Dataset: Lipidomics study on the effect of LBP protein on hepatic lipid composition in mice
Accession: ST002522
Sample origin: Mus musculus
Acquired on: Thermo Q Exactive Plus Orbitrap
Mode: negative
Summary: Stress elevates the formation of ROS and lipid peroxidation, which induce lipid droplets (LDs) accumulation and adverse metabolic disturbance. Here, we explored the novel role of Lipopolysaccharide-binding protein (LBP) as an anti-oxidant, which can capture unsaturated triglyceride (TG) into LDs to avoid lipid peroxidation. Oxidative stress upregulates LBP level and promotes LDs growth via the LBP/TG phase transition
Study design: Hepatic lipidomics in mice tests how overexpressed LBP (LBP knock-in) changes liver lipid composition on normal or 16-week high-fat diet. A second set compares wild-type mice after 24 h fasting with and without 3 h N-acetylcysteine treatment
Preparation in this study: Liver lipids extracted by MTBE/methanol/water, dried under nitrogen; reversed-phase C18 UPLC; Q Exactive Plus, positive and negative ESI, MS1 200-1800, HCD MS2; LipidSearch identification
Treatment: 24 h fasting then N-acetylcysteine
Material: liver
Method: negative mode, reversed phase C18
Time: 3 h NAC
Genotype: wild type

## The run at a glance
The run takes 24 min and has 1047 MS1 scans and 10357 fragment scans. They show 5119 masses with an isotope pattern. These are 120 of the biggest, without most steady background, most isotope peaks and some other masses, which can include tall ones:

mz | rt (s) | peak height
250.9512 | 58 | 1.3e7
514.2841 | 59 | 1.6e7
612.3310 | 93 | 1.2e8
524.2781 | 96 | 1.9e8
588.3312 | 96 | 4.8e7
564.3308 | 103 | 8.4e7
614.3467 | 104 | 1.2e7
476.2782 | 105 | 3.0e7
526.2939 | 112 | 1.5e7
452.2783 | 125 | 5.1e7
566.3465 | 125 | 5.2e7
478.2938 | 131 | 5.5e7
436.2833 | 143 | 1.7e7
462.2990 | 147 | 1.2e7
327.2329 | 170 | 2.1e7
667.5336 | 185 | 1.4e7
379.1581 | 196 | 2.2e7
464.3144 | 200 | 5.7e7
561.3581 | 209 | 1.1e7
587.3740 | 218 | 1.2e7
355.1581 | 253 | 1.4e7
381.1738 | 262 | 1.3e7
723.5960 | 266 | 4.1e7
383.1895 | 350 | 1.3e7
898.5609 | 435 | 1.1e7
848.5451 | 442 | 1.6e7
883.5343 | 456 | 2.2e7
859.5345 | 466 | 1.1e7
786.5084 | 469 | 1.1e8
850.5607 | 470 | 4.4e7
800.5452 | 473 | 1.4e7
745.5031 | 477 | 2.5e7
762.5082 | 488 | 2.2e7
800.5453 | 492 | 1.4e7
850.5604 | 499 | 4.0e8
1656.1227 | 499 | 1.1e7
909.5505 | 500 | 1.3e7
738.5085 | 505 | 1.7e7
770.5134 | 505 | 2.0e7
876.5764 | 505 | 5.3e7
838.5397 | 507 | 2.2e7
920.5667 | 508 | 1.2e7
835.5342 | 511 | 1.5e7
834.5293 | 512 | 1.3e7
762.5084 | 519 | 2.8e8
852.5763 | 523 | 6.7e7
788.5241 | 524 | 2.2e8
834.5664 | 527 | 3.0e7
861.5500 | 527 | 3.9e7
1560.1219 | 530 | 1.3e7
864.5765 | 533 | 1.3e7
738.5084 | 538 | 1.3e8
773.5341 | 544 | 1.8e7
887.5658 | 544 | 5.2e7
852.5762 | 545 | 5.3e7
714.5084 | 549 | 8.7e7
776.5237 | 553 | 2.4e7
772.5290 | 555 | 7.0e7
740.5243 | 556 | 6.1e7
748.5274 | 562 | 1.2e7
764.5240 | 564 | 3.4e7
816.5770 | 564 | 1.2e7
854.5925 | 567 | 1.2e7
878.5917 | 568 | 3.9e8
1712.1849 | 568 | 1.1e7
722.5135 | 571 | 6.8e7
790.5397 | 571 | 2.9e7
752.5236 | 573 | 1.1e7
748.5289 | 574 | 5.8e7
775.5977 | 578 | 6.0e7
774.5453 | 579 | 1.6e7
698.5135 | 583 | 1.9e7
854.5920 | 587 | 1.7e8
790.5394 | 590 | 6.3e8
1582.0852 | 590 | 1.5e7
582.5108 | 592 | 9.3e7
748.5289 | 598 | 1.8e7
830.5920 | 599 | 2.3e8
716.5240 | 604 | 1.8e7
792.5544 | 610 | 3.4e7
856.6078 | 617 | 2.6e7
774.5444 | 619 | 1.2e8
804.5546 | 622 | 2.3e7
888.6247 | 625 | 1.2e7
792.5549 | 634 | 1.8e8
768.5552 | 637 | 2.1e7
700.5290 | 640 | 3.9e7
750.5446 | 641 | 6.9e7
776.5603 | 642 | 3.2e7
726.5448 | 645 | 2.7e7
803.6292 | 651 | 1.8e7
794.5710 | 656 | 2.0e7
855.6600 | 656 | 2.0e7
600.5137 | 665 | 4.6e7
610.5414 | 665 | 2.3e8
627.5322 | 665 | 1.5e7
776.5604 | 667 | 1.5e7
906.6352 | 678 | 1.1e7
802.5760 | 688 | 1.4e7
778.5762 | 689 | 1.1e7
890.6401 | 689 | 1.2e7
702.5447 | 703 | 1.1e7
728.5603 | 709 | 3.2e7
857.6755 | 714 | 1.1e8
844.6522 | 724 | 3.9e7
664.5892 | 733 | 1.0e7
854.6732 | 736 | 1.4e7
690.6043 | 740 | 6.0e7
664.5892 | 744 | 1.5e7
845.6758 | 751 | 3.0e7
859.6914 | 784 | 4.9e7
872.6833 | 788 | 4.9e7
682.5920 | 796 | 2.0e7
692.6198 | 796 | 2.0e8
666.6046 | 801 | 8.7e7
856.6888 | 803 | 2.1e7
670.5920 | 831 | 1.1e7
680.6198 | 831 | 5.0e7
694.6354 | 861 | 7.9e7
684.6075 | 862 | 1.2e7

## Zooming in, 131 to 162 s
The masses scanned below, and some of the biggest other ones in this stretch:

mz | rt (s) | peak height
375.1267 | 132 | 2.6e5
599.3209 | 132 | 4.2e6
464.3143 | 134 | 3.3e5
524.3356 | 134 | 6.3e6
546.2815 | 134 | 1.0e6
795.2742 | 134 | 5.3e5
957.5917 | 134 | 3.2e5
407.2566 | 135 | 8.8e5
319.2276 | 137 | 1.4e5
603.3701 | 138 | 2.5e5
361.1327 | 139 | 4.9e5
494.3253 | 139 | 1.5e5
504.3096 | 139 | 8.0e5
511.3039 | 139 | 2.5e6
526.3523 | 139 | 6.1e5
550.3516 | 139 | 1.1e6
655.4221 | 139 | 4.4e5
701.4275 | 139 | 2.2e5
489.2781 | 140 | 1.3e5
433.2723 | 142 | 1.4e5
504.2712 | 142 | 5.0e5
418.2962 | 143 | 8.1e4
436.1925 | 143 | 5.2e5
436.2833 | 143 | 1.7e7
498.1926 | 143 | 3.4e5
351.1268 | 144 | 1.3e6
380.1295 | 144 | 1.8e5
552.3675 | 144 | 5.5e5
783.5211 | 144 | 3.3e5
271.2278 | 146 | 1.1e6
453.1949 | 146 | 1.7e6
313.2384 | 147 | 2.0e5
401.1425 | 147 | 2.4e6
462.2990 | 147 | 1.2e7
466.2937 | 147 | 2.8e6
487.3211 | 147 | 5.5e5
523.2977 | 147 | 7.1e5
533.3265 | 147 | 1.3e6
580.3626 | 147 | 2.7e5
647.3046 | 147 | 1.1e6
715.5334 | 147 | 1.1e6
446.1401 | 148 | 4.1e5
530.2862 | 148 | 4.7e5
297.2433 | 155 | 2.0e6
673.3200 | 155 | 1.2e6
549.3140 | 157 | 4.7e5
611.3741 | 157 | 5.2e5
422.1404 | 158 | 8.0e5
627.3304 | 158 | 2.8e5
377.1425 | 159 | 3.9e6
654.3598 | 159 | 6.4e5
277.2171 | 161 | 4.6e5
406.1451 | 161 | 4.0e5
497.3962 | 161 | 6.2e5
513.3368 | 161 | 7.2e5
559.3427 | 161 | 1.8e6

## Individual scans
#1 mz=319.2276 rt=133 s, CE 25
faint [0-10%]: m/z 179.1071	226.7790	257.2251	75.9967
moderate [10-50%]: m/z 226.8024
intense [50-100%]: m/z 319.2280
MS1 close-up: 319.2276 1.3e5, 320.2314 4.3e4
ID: Tentative composition C20H31O3-.

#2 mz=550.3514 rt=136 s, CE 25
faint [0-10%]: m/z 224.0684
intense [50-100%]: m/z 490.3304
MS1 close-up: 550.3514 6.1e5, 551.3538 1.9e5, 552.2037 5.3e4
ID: Likely the lipid LPC O-18:2 (C26H52NO6P, [M+HCOO]-). Confidence 0.73.
Assigned peaks: 224.0684 = C7H15NO5P-; 490.3304 = C25H49NO6P- (loss of C2H4O2)

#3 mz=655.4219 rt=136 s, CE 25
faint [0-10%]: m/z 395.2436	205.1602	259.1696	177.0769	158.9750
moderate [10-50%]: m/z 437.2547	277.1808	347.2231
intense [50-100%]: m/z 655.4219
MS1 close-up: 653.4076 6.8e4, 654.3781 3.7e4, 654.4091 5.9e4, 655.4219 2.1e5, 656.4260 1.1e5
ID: The ion is C39H59O8-. Confidence 1.00.
Assigned peaks: 177.0769 = C7H13O5-; 205.1602 = C14H21O-; 259.1696 = C17H23O2-; 277.1808 = C17H25O3-; 347.2231 = C21H31O4-; 395.2436 = C22H35O6-; 437.2547 = C24H37O7-; 655.4219 = precursor

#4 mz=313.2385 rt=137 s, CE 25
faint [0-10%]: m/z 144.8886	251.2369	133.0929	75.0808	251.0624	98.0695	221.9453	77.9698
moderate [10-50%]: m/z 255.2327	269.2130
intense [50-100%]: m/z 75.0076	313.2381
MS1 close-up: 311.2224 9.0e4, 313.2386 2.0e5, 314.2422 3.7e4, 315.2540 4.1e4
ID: Ion C18H33O4-, likely [M-H]- of C18H34O4; structure open.

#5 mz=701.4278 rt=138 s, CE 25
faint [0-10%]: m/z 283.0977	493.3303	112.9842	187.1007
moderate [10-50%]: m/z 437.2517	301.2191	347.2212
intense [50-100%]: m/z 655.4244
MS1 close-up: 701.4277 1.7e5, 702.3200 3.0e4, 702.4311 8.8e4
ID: Tentative composition C40H61O10-. This scan alone may not settle the call.

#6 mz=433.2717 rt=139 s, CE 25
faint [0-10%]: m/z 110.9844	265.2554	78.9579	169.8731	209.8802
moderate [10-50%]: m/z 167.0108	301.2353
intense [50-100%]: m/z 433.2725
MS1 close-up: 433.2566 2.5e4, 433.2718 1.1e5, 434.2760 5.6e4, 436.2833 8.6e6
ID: Tentative composition C22H42O6P-. Confidence 0.85.
Assigned peaks: 110.9844 = CH4O4P-; 167.0108 = C4H8O5P-; 433.2725 = precursor

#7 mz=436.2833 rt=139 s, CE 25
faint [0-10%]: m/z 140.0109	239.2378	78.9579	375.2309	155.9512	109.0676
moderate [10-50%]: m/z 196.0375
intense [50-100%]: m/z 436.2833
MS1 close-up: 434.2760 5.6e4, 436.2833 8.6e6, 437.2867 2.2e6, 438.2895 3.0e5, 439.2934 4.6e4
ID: The ion is C21H43NO6P-. Confidence 1.00.
Assigned peaks: 140.0109 = C2H7NO4P-; 196.0375 = C5H11NO5P-; 239.2378 = C16H31O-; 375.2309 = C19H36O5P- (loss of C2H7NO); 436.2833 = precursor

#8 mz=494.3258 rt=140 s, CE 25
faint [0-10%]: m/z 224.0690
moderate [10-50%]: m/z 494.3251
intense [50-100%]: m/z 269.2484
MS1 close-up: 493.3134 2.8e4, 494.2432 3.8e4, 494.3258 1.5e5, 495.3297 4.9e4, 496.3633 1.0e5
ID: The ion is C24H49NO7P-. Confidence 0.97.
Assigned peaks: 224.0690 = C7H15NO5P-; 269.2484 = C17H33O2-; 494.3251 = precursor

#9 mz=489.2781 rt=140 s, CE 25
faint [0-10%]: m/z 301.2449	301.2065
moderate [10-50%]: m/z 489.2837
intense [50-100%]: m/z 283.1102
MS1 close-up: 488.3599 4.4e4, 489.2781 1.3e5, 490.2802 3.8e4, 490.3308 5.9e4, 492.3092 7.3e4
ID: Tentative composition C28H42O5P-. This scan alone may not settle the call. Confidence 0.80.
Assigned peaks: 283.1102 = C14H20O4P-

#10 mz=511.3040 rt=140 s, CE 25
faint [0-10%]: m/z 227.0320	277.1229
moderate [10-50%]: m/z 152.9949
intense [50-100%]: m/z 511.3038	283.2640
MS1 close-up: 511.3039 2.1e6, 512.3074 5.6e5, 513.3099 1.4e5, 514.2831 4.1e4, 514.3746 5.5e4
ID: [M-H]- of LPG 18:0, C24H49O9P (rule-based lipid annotation).
Assigned peaks: 152.9949 = C3H6O5P-; 227.0320 = C6H12O7P-; 283.2640 = C18H35O2-; 511.3038 = precursor

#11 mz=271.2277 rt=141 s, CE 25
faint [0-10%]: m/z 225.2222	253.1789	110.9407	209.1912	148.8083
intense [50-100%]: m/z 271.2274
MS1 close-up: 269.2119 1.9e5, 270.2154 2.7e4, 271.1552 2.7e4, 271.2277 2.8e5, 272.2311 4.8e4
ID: Tentative composition C16H31O3-.

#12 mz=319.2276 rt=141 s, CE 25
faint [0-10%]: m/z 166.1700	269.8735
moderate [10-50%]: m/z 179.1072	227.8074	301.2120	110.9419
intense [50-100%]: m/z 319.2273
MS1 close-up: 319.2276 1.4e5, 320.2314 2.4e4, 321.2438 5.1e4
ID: Tentatively the lipid FA 20:4;O (C20H32O3, [M-H]-).

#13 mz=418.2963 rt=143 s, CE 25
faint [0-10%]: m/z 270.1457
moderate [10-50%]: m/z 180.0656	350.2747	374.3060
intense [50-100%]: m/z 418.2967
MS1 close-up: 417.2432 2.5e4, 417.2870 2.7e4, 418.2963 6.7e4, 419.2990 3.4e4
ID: Tentative composition C25H40NO4-. Confidence 0.81.
Assigned peaks: 180.0656 = C9H10NO3-; 374.3060 = C24H40NO2- (loss of CO2); 418.2967 = precursor
Chance of each structure for C25H41NO4 [M-H]-: Tyr-C16:0, CCCCCCCCCCCCCCCC(=O)NC(Cc1ccc(O)cc1)C(=O)O, p=0.38; CCCCCCCCCCCCCCCC(=O)NC(Cc1ccccc1O)C(=O)O (in silico), p=0.04; not listed, p=0.58

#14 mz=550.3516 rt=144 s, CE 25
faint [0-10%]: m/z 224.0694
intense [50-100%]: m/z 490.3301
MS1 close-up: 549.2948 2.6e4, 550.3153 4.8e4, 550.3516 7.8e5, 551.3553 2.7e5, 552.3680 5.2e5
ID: Likely the lipid LPC O-18:2 (C26H52NO6P, [M+HCOO]-). Confidence 0.73.
Assigned peaks: 224.0694 = C7H15NO5P-; 490.3301 = C25H49NO6P- (loss of C2H4O2)

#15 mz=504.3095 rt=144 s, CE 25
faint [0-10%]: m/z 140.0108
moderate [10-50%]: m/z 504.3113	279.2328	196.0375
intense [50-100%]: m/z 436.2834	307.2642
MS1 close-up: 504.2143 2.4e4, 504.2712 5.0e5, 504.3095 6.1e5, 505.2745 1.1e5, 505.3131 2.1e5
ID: Level 3: LPE 20:2 | C25H48NO7P | [M-H]-.
Assigned peaks: 140.0108 = C2H7NO4P-; 196.0375 = C5H11NO5P-; 279.2328 = C18H31O2-; 307.2642 = C20H35O2-; 436.2834 = C21H43NO6P- (loss of C4H4O); 504.3113 = precursor

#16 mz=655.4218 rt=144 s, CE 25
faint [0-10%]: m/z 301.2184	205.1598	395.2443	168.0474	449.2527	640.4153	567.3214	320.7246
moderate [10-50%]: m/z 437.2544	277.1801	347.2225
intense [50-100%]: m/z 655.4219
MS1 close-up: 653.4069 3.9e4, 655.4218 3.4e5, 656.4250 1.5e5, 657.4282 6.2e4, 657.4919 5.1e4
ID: [M-H]- of C39H60O8; a weak lead is CC(C)(C)c1cc(CCC(=O)OCC(CO)(CO)COC(=O)CCc2cc(C(C)(C)C)c(O)c(C(C)(C)C)c2)cc(C(C)(C)C)c1O or something close to it. Confidence 0.53.
Assigned peaks: 205.1598 = C14H21O-; 277.1801 = C17H25O3-; 347.2225 = C21H31O4-; 395.2443 = C22H35O6-; 437.2544 = C24H37O7-; 655.4219 = precursor
Chance of each structure for C39H60O8 [M-H]-: CC(C)(C)c1cc(CCC(=O)OCC(CO)(CO)COC(=O)CCc2cc(C(C)(C)C)c(O)c(C(C)(C)C)c2)cc(C(C)(C)C)c1O, p=0.37; not listed, p=0.63

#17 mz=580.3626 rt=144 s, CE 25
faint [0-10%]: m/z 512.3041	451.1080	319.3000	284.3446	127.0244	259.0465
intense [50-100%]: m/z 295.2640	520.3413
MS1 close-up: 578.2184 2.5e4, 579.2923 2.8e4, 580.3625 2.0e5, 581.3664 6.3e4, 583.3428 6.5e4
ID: Level 3: LPC 19:1 | C27H54NO7P | [M+HCOO]-.
Assigned peaks: 295.2640 = C19H35O2-; 319.3000 = C22H39O-; 520.3413 = C26H51NO7P- (loss of C2H4O2)

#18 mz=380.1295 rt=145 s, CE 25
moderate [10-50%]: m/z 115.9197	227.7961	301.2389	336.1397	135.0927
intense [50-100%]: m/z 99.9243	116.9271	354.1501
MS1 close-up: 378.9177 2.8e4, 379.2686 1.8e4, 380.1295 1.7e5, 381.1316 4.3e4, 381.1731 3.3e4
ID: Tentative composition C25H18NO3-. Much of the strong signal is not assigned to this ion.

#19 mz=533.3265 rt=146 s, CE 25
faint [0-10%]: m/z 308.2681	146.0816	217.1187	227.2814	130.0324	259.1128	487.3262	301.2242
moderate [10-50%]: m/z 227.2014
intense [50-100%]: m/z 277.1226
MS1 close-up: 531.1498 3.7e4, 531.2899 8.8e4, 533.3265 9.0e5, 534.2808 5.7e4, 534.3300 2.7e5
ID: Formula candidates: C26H49N2O7S- 0.19.

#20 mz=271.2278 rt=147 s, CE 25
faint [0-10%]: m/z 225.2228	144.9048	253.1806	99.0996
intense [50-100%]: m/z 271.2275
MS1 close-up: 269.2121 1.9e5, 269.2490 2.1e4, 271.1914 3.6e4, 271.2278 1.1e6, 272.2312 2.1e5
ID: Tentative composition C16H31O3-.

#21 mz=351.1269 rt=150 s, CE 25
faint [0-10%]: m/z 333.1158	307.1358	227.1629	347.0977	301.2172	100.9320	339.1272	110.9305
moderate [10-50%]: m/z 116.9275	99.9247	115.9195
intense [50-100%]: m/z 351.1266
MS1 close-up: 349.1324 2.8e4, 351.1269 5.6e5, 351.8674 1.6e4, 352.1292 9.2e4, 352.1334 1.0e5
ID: Mass differences fit H2O to 333.1158, CO2 to 307.1358.

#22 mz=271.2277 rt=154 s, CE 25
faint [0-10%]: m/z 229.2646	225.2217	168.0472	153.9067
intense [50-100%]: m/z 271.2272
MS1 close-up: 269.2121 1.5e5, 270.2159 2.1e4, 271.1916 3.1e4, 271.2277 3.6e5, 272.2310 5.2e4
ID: Tentative composition C16H31O3-.

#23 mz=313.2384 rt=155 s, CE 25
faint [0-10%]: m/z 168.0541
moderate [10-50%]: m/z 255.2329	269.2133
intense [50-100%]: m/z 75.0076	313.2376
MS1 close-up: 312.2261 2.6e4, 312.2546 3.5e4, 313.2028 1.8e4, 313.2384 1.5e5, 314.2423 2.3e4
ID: Ion C18H33O4-, likely [M-H]- of C18H34O4; structure open.

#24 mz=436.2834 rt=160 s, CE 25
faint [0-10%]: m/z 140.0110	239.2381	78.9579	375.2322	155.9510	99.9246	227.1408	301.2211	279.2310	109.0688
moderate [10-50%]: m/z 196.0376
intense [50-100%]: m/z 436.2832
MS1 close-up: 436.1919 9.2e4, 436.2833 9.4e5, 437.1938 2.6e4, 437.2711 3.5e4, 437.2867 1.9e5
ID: The ion is C21H43NO6P-. Confidence 1.00. Class: Glycerophospholipids.
Assigned peaks: 140.0110 = C2H7NO4P-; 196.0376 = C5H11NO5P-; 227.1408 = C9H24O4P-; 239.2381 = C16H31O-; 436.2832 = precursor

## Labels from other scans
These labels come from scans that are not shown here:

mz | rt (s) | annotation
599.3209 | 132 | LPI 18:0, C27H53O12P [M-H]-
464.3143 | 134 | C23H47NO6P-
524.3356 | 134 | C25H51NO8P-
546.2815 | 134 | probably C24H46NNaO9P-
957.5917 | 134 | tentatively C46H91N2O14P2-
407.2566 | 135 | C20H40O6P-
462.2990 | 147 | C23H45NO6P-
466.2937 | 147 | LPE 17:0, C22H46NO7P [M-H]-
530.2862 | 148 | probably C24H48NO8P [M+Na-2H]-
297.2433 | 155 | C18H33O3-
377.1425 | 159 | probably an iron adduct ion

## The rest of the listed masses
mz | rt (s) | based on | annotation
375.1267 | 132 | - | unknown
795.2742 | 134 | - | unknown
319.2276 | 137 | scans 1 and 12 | tentatively FA 20:4;O, C20H32O3 [M-H]-
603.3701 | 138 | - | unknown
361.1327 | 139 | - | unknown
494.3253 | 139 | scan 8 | C24H49NO7P-
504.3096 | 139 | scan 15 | LPE 20:2, C25H48NO7P [M-H]-
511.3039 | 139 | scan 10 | LPG 18:0, C24H49O9P [M-H]-
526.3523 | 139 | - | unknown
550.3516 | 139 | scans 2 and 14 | likely LPC O-18:2, C26H52NO6P [M+HCOO]-
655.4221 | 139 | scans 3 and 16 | tentatively CC(C)(C)c1cc(CCC(=O)OCC(CO)(CO)COC(=O)CCc2cc(C(C)(C)C)c(O)c(C(C)(C)C)c2)cc(C(C)(C)C)c1O or an isomer, C39H60O8 [M-H]-, usually a lab contaminant
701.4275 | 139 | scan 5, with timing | probably [M+HCOO]- of the molecule that gives 655.4221 (C39H60O8), usually a lab contaminant
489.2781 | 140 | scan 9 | tentatively C28H42O5P-
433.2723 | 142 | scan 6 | tentatively C22H42O6P-
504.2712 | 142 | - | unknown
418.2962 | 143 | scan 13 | tentatively C25H40NO4-
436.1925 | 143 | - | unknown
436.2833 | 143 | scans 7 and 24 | C21H43NO6P-
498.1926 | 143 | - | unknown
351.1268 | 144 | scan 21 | unknown
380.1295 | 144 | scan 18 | tentatively C25H18NO3- (the spectrum may be mixed)
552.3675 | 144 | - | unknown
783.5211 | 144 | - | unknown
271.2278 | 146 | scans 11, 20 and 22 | tentatively C16H31O3-
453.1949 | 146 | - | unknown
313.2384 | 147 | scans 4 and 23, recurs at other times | probably C18H34O4 [M-H]- (perhaps background, or a peak's tail)
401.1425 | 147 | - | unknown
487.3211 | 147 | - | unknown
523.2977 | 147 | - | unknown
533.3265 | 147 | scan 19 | unknown
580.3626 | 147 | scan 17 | LPC 19:1, C27H54NO7P [M+HCOO]-
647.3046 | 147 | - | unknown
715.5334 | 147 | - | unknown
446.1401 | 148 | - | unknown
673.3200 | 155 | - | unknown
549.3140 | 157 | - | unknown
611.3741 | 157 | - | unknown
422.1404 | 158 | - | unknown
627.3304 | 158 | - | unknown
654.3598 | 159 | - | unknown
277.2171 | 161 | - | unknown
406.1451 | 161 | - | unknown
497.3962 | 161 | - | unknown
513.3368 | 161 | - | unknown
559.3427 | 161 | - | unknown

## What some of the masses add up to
- At 139 s, 2 masses probably come from one molecule, tentatively CC(C)(C)c1cc(CCC(=O)OCC(CO)(CO)COC(=O)CCc2cc(C(C)(C)C)c(O)c(C(C)(C)C)c2)cc(C(C)(C)C)c1O or an isomer (C39H60O8), usually a lab contaminant: 655.4221 [M-H]- and 701.4275 [M+HCOO]-.